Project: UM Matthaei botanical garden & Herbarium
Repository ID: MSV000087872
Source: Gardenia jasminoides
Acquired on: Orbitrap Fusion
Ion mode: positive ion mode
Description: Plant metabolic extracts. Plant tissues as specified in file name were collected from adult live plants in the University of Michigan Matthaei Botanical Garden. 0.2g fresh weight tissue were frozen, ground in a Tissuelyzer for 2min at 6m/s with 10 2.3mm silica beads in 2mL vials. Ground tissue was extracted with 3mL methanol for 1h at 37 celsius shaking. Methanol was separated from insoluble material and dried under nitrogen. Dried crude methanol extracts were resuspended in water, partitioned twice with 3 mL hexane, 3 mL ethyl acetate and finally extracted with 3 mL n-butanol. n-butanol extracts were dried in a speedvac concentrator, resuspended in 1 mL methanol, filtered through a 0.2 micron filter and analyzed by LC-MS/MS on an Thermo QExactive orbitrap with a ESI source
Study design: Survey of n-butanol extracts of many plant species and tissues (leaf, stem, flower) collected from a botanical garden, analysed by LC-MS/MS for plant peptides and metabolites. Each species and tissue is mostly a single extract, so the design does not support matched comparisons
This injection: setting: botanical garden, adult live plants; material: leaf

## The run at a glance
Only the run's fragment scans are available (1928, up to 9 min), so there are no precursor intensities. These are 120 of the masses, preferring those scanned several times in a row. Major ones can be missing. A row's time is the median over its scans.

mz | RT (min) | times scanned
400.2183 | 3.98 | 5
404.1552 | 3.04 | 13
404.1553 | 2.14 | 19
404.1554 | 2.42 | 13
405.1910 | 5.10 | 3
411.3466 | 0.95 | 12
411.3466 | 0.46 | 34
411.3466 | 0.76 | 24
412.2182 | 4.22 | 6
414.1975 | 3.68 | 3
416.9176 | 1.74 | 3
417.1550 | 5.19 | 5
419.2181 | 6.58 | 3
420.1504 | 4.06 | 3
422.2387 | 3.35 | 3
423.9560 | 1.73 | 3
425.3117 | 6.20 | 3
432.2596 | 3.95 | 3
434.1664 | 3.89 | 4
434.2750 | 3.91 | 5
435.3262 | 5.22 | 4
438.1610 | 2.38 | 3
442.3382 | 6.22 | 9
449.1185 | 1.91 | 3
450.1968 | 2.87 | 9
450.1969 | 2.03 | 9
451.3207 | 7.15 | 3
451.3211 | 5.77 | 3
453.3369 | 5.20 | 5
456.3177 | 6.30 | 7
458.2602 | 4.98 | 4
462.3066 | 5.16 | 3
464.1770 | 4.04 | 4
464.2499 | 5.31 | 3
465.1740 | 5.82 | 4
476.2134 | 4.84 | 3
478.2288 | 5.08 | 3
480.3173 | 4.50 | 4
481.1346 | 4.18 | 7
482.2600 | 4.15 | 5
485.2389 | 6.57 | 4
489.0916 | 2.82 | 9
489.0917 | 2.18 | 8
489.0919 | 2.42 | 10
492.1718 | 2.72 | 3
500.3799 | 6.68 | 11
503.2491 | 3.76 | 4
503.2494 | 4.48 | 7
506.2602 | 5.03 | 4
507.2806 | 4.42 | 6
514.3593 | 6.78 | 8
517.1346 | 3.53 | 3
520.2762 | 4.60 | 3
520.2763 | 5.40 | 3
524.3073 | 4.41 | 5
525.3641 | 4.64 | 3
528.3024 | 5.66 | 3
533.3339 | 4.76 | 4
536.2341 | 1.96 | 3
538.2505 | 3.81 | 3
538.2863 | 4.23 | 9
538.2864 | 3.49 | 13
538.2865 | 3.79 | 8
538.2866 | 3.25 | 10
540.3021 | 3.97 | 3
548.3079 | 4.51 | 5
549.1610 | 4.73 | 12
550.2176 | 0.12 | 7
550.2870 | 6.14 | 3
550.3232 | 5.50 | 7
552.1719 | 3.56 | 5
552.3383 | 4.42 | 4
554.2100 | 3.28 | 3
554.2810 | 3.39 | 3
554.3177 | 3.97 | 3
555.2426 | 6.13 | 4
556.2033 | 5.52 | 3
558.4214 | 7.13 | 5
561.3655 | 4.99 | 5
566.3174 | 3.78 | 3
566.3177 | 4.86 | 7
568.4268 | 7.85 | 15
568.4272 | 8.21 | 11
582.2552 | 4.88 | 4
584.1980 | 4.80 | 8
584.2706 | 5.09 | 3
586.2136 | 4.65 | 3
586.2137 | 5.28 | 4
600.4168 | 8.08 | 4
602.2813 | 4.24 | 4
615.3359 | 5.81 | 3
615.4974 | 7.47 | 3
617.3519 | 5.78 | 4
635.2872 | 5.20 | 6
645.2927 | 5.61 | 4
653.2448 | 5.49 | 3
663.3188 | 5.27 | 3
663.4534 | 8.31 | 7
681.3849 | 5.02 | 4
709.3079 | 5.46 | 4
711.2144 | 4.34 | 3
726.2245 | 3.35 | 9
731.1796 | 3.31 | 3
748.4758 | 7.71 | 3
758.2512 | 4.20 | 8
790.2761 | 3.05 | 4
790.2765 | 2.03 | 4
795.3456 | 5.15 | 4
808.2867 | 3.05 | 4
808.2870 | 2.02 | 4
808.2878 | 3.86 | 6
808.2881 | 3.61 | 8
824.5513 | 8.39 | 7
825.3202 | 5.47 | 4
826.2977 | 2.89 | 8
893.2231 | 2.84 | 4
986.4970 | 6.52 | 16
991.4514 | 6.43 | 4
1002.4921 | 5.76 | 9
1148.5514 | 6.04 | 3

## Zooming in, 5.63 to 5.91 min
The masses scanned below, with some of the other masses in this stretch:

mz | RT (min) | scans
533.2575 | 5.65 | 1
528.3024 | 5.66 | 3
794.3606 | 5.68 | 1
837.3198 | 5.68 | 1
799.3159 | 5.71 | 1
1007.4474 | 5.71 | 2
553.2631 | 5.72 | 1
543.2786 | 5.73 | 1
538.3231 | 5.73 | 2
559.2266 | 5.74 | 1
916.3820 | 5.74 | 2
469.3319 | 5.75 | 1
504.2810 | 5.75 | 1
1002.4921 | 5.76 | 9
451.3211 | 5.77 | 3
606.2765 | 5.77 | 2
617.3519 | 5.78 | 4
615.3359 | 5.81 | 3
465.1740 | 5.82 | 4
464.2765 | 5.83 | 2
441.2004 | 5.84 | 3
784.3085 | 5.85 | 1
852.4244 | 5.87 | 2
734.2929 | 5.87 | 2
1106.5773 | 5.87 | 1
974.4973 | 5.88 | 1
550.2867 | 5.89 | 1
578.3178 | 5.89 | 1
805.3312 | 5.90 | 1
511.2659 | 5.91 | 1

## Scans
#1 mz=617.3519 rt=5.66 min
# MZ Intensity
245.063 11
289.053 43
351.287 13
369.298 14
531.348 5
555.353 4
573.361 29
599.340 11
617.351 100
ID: Likely formula C29H54O12 ([M+Na]+, ion C29H54NaO12+). (p = 0.88).
Peaks: 617.351 = C29H54NaO12+ precursor; 599.340 = C29H52NaO11+ loss of H2O; 573.361 = C28H54NaO10+ loss of CO2; 369.298 = C20H42NaO4+; 351.287 = C20H40NaO3+; 289.053 = C9H14NaO9+; 245.063 = C8H14NaO7+

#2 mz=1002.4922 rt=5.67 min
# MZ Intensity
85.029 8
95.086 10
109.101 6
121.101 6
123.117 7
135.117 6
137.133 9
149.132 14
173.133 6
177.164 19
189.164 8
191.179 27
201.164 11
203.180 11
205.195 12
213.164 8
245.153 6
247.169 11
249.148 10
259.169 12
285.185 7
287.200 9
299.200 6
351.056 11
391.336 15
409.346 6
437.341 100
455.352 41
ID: Likely formula C48H72O21 ([M+NH4]+, ion C48H76NO21+). (p = 0.97).
Peaks: 455.352 = C30H47O3+; 437.341 = C30H45O2+; 409.346 = C29H45O+; 391.336 = C29H43+; 351.056 = C12H15O12+; 299.200 = C20H27O2+; 287.200 = C19H27O2+; 285.185 = C19H25O2+; 259.169 = C17H23O2+; 249.148 = C15H21O3+; 247.169 = C16H23O2+; 245.153 = C16H21O2+; 213.164 = C16H21+; 205.195 = C15H25+; 203.180 = C15H23+; 201.164 = C15H21+; 191.179 = C14H23+; 189.164 = C14H21+; 177.164 = C13H21+; 173.133 = C13H17+; 149.132 = C11H17+; 137.133 = C10H17+; 135.117 = C10H15+; 123.117 = C9H15+; 121.101 = C9H13+; 109.101 = C8H13+; 95.086 = C7H11+; 85.029 = C4H5O2+

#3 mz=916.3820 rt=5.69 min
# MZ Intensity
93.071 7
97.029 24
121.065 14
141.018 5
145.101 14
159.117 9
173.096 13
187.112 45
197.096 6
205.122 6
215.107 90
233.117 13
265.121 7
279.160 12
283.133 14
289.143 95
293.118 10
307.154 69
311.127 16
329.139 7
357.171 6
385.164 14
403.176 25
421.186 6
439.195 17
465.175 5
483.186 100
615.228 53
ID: By mass alone: 159.117 C12H15+, 145.101 C11H13+, 141.018 C6H5O4+, 121.065 C8H9O+, 97.029 C5H5O2+. Formula: undetermined. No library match.

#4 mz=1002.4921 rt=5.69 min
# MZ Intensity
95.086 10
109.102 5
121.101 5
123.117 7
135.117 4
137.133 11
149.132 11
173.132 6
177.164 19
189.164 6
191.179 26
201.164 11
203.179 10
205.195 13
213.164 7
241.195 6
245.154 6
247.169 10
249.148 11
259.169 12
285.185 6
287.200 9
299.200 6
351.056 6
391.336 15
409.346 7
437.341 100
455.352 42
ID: Likely formula C48H72O21 ([M+NH4]+, ion C48H76NO21+). (p = 0.97).
Peaks: 455.352 = C30H47O3+; 437.341 = C30H45O2+; 409.346 = C29H45O+; 391.336 = C29H43+; 351.056 = C12H15O12+; 299.200 = C20H27O2+; 287.200 = C19H27O2+; 285.185 = C19H25O2+; 259.169 = C17H23O2+; 249.148 = C15H21O3+; 247.169 = C16H23O2+; 245.154 = C16H21O2+; 241.195 = C18H25+; 213.164 = C16H21+; 205.195 = C15H25+; 203.179 = C15H23+; 201.164 = C15H21+; 191.179 = C14H23+; 189.164 = C14H21+; 177.164 = C13H21+; 173.132 = C13H17+; 149.132 = C11H17+; 137.133 = C10H17+; 135.117 = C10H15+; 123.117 = C9H15+; 121.101 = C9H13+; 109.102 = C8H13+; 95.086 = C7H11+

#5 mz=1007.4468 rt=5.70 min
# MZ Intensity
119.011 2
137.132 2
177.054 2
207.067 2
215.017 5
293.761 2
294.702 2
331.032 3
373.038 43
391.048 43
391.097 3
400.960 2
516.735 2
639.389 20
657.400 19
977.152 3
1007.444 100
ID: Comes out with scan 2, and the two masses fit one molecule, C48H72O21, as [M+NH4]+ there and [M+Na]+ here. That would make the ion C48H72NaO21+.
Peaks: 1007.444 = C48H72NaO21+ precursor; 400.960 = C11H6NaO15+; 391.097 = C26H15O4+; 391.048 = C12H16NaO13+; 373.038 = C12H14NaO12+; 215.017 = C6H8NaO7+; 177.054 = C10H9O3+; 137.132 = C10H17+; 119.011 = C5H4NaO2+

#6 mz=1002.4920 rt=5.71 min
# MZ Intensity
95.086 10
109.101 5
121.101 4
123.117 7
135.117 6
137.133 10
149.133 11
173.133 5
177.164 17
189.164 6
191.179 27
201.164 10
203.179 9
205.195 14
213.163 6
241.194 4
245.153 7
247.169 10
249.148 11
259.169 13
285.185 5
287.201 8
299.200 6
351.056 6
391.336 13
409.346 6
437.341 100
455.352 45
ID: Likely formula C48H72O21 ([M+NH4]+, ion C48H76NO21+). (p = 0.97).
Peaks: 455.352 = C30H47O3+; 437.341 = C30H45O2+; 409.346 = C29H45O+; 391.336 = C29H43+; 351.056 = C12H15O12+; 299.200 = C20H27O2+; 287.201 = C19H27O2+; 285.185 = C19H25O2+; 259.169 = C17H23O2+; 249.148 = C15H21O3+; 247.169 = C16H23O2+; 245.153 = C16H21O2+; 241.194 = C18H25+; 213.163 = C16H21+; 205.195 = C15H25+; 203.179 = C15H23+; 201.164 = C15H21+; 191.179 = C14H23+; 189.164 = C14H21+; 177.164 = C13H21+; 173.133 = C13H17+; 149.133 = C11H17+; 137.133 = C10H17+; 135.117 = C10H15+; 123.117 = C9H15+; 121.101 = C9H13+; 109.101 = C8H13+; 95.086 = C7H11+

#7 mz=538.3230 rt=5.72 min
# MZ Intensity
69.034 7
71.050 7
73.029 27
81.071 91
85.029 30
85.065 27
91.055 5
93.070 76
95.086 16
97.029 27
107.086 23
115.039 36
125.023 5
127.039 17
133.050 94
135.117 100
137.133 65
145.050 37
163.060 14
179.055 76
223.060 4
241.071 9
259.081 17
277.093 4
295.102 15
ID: Likely formula C25H44O11 ([M+NH4]+, ion C25H48NO11+). (p = 0.99).
Peaks: 295.102 = C11H19O9+; 259.081 = C11H15O7+; 241.071 = C11H13O6+; 223.060 = C11H11O5+; 179.055 = C6H11O6+; 163.060 = C6H11O5+; 145.050 = C6H9O4+; 137.133 = C10H17+; 135.117 = C10H15+; 133.050 = C5H9O4+; 127.039 = C6H7O3+; 125.023 = C6H5O3+; 115.039 = C5H7O3+; 107.086 = C8H11+; 97.029 = C5H5O2+; 95.086 = C7H11+; 93.070 = C7H9+; 91.055 = C7H7+; 85.065 = C5H9O+; 85.029 = C4H5O2+; 81.071 = C6H9+; 73.029 = C3H5O2+; 71.050 = C4H7O+; 69.034 = C4H5O+

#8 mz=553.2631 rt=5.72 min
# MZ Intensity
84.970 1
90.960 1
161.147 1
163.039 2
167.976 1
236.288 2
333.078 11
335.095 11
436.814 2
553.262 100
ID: Likely formula C26H42O11 ([M+Na]+, ion C26H42NaO11+). (p = 0.94). Class: Prenol lipids.
Peaks: 553.262 = C26H42NaO11+ precursor; 335.095 = C11H20NaO10+; 333.078 = C11H18NaO10+; 163.039 = C9H7O3+

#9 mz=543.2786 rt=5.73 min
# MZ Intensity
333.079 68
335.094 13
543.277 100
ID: Appears at about the same time as scan 7, and together they fit one molecule, C25H44O11, as [M+NH4]+ there and [M+Na]+ here. That would make the ion C25H44NaO11+.
Peaks: 543.277 = C25H44NaO11+ precursor; 335.094 = C11H20NaO10+; 333.079 = C11H18NaO10+

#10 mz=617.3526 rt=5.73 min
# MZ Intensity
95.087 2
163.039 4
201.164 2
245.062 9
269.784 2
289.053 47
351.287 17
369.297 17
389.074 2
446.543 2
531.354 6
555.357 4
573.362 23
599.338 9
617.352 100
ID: Likely formula C29H54O12 ([M+Na]+, ion C29H54NaO12+). (p = 0.88).
Peaks: 617.352 = C29H54NaO12+ precursor; 573.362 = C28H54NaO10+ loss of CO2; 531.354 = C28H51O9+ loss of CH3NaO3; 369.297 = C20H42NaO4+; 351.287 = C20H40NaO3+; 289.053 = C9H14NaO9+; 201.164 = C15H21+; 163.039 = C9H7O3+; 95.087 = C7H11+

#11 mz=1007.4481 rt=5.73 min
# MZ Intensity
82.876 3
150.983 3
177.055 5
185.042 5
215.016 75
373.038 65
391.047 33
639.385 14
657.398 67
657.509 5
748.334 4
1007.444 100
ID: Elutes with scan 2, and together they fit one molecule, C48H72O21, as [M+NH4]+ there and [M+Na]+ here. The ion is then C48H72NaO21+.
Peaks: 1007.444 = C48H72NaO21+ precursor; 657.509 = C41H69O6+; 639.385 = C36H56NaO8+; 391.047 = C12H16NaO13+; 373.038 = C12H14NaO12+; 215.016 = C6H8NaO7+; 185.042 = C6H10NaO5+; 177.055 = C10H9O3+

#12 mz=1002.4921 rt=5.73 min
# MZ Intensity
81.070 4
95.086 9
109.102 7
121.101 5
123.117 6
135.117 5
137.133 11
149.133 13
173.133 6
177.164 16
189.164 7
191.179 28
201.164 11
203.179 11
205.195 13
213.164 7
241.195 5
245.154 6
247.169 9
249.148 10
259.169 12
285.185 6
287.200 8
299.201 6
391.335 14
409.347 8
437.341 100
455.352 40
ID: Likely formula C48H72O21 ([M+NH4]+, ion C48H76NO21+). (p = 0.97).
Peaks: 455.352 = C30H47O3+; 437.341 = C30H45O2+; 409.347 = C29H45O+; 391.335 = C29H43+; 299.201 = C20H27O2+; 287.200 = C19H27O2+; 285.185 = C19H25O2+; 259.169 = C17H23O2+; 249.148 = C15H21O3+; 247.169 = C16H23O2+; 245.154 = C16H21O2+; 241.195 = C18H25+; 213.164 = C16H21+; 205.195 = C15H25+; 203.179 = C15H23+; 201.164 = C15H21+; 191.179 = C14H23+; 189.164 = C14H21+; 177.164 = C13H21+; 173.133 = C13H17+; 149.133 = C11H17+; 137.133 = C10H17+; 135.117 = C10H15+; 123.117 = C9H15+; 121.101 = C9H13+; 109.102 = C8H13+; 95.086 = C7H11+; 81.070 = C6H9+

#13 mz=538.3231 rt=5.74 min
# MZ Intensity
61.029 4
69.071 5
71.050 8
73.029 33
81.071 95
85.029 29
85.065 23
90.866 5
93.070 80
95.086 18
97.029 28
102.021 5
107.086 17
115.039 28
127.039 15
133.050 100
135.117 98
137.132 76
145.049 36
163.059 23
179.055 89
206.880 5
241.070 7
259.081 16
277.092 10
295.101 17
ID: Likely formula C25H44O11 ([M+NH4]+, ion C25H48NO11+). (p = 0.99).
Peaks: 277.092 = C11H17O8+; 259.081 = C11H15O7+; 241.070 = C11H13O6+; 179.055 = C6H11O6+; 163.059 = C6H11O5+; 145.049 = C6H9O4+; 137.132 = C10H17+; 135.117 = C10H15+; 133.050 = C5H9O4+; 127.039 = C6H7O3+; 115.039 = C5H7O3+; 107.086 = C8H11+; 97.029 = C5H5O2+; 95.086 = C7H11+; 93.070 = C7H9+; 85.065 = C5H9O+; 85.029 = C4H5O2+; 81.071 = C6H9+; 73.029 = C3H5O2+; 71.050 = C4H7O+; 69.071 = C5H9+; 61.029 = C2H5O2+

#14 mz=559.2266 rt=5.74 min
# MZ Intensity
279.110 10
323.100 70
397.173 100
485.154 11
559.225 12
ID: Mass differences fit C6H10O5 to 397.173. Ranked ion formulas (unconfirmed): C26H36N2NaO10+, score 0.10; C21H40N2O13P+, score 0.08. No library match.

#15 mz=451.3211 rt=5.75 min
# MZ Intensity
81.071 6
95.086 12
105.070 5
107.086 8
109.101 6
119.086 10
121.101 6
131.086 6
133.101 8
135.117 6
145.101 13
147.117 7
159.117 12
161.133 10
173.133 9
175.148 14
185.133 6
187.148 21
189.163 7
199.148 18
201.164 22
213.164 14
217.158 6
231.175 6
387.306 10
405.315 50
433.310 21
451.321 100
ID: Composition C30H43O3+; not identified further. (p = 1.00). Class: Prenol lipids.
Peaks: 451.321 = C30H43O3+ precursor; 433.310 = C30H41O2+ loss of H2O; 405.315 = C29H41O+ loss of CH2O2; 387.306 = C29H39+ loss of CH2O2 + H2O; 231.175 = C16H23O+; 213.164 = C16H21+; 201.164 = C15H21+; 199.148 = C15H19+; 189.163 = C14H21+; 187.148 = C14H19+; 185.133 = C14H17+; 175.148 = C13H19+; 173.133 = C13H17+; 161.133 = C12H17+; 159.117 = C12H15+; 147.117 = C11H15+; 145.101 = C11H13+; 135.117 = C10H15+; 133.101 = C10H13+; 131.086 = C10H11+; 121.101 = C9H13+; 119.086 = C9H11+; 109.101 = C8H13+; 107.086 = C8H11+; 105.070 = C8H9+; 95.086 = C7H11+; 81.071 = C6H9+

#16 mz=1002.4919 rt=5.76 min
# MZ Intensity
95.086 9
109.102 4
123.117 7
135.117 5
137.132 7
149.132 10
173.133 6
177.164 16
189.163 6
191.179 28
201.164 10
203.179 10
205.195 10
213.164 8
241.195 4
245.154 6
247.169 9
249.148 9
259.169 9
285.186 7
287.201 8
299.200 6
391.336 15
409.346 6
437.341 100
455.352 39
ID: Likely formula C48H72O21 ([M+NH4]+, ion C48H76NO21+). (p = 0.97).
Peaks: 455.352 = C30H47O3+; 437.341 = C30H45O2+; 409.346 = C29H45O+; 391.336 = C29H43+; 299.200 = C20H27O2+; 287.201 = C19H27O2+; 285.186 = C19H25O2+; 259.169 = C17H23O2+; 249.148 = C15H21O3+; 247.169 = C16H23O2+; 245.154 = C16H21O2+; 241.195 = C18H25+; 213.164 = C16H21+; 205.195 = C15H25+; 203.179 = C15H23+; 201.164 = C15H21+; 191.179 = C14H23+; 189.163 = C14H21+; 177.164 = C13H21+; 173.133 = C13H17+; 149.132 = C11H17+; 137.132 = C10H17+; 135.117 = C10H15+; 123.117 = C9H15+; 109.102 = C8H13+; 95.086 = C7H11+

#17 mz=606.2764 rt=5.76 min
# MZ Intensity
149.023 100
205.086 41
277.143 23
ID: Likely formula C27H40O14 ([M+NH4]+, ion C27H44NO14+). (p = 0.99).
Peaks: 277.143 = C16H21O4+; 205.086 = C12H13O3+; 149.023 = C8H5O3+

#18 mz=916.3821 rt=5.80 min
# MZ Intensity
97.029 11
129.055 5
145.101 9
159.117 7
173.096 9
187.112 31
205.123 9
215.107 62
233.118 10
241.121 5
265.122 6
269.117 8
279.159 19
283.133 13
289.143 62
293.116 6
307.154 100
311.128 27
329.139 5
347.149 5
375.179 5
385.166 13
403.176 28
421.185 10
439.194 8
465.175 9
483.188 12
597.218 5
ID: By mass alone: 159.117 C12H15+, 145.101 C11H13+, 129.055 C6H9O3+. Formula: undetermined. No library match.

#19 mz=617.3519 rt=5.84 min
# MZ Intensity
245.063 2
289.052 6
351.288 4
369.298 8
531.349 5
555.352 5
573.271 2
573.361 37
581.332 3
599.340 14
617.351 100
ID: Likely formula C29H54O12 ([M+Na]+, ion C29H54NaO12+). (p = 0.74).
Peaks: 617.351 = C29H54NaO12+ precursor; 599.340 = C29H52NaO11+ loss of H2O; 573.361 = C28H54NaO10+ loss of CO2; 555.352 = C28H52NaO9+ loss of CH2O3; 531.349 = C26H52NaO9+ loss of C3H2O3; 369.298 = C20H42NaO4+; 351.288 = C20H40NaO3+; 289.052 = C9H14NaO9+; 245.063 = C8H14NaO7+

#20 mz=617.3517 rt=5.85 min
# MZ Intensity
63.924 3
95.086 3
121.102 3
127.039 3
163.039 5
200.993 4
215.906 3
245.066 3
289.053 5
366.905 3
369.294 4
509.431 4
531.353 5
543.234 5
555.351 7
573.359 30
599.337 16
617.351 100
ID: Likely formula C29H54O12 ([M+Na]+, ion C29H54NaO12+). (p = 0.71).
Peaks: 617.351 = C29H54NaO12+ precursor; 573.359 = C28H54NaO10+ loss of CO2; 555.351 = C28H52NaO9+ loss of CH2O3; 531.353 = C28H51O9+ loss of CH3NaO3; 289.053 = C9H14NaO9+; 245.066 = C10H13O7+; 163.039 = C9H7O3+; 127.039 = C6H7O3+; 121.102 = C9H13+; 95.086 = C7H11+

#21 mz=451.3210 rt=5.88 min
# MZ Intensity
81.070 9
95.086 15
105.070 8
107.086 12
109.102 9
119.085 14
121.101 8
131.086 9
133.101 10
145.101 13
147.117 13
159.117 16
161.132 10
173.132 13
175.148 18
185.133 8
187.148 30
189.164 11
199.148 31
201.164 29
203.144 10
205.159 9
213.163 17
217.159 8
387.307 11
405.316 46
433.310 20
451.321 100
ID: Composition C30H43O3+; not identified further. (p = 1.00). Class: Prenol lipids.
Peaks: 451.321 = C30H43O3+ precursor; 433.310 = C30H41O2+ loss of H2O; 405.316 = C29H41O+ loss of CH2O2; 217.159 = C15H21O+; 213.163 = C16H21+; 205.159 = C14H21O+; 203.144 = C14H19O+; 201.164 = C15H21+; 199.148 = C15H19+; 189.164 = C14H21+; 187.148 = C14H19+; 185.133 = C14H17+; 175.148 = C13H19+; 173.132 = C13H17+; 161.132 = C12H17+; 159.117 = C12H15+; 147.117 = C11H15+; 145.101 = C11H13+; 133.101 = C10H13+; 131.086 = C10H11+; 121.101 = C9H13+; 119.085 = C9H11+; 109.102 = C8H13+; 107.086 = C8H11+; 105.070 = C8H9+; 95.086 = C7H11+; 81.070 = C6H9+

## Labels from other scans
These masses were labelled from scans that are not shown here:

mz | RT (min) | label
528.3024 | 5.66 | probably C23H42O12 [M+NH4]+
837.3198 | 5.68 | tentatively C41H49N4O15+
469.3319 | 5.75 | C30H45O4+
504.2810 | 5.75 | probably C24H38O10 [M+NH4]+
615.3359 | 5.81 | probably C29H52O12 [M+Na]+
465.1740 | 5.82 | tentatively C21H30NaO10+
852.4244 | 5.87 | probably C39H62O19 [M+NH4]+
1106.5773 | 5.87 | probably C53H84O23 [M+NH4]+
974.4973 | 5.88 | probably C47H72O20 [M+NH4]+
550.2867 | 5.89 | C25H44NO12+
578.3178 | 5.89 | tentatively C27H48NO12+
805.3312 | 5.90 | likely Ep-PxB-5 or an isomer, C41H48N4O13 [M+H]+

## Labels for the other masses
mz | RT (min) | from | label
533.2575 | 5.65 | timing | probably [M+Na]+ of the molecule that gives 528.3024 (C23H42O12)
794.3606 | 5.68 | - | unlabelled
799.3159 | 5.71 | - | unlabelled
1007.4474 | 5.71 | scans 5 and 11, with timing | probably [M+Na]+ of the molecule that gives 1002.4921 (C48H72O21)
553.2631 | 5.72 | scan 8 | probably C26H42O11 [M+Na]+
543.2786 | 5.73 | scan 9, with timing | probably [M+Na]+ of the molecule that gives 538.3231 (C25H44O11)
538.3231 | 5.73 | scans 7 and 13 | probably C25H44O11 [M+NH4]+
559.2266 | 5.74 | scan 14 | unlabelled
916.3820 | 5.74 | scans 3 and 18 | unlabelled
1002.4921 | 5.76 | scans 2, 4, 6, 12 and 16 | probably C48H72O21 [M+NH4]+
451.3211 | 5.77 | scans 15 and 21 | C30H43O3+
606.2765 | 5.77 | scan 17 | probably C27H40O14 [M+NH4]+
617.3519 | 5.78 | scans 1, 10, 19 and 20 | probably C29H54O12 [M+Na]+
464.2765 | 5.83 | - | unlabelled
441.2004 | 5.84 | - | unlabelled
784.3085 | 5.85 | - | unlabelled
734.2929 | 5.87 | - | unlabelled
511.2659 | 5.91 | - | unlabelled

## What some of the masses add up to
- At 5.66 min, 2 masses probably come from one molecule, C23H42O12: 528.3024 [M+NH4]+ and 533.2575 [M+Na]+.
- At 5.73 min, 2 masses probably come from one molecule, C25H44O11: 538.3231 [M+NH4]+ and 543.2786 [M+Na]+.
- At 5.76 min, 2 masses probably come from one molecule, C48H72O21: 1002.4921 [M+NH4]+ and 1007.4474 [M+Na]+.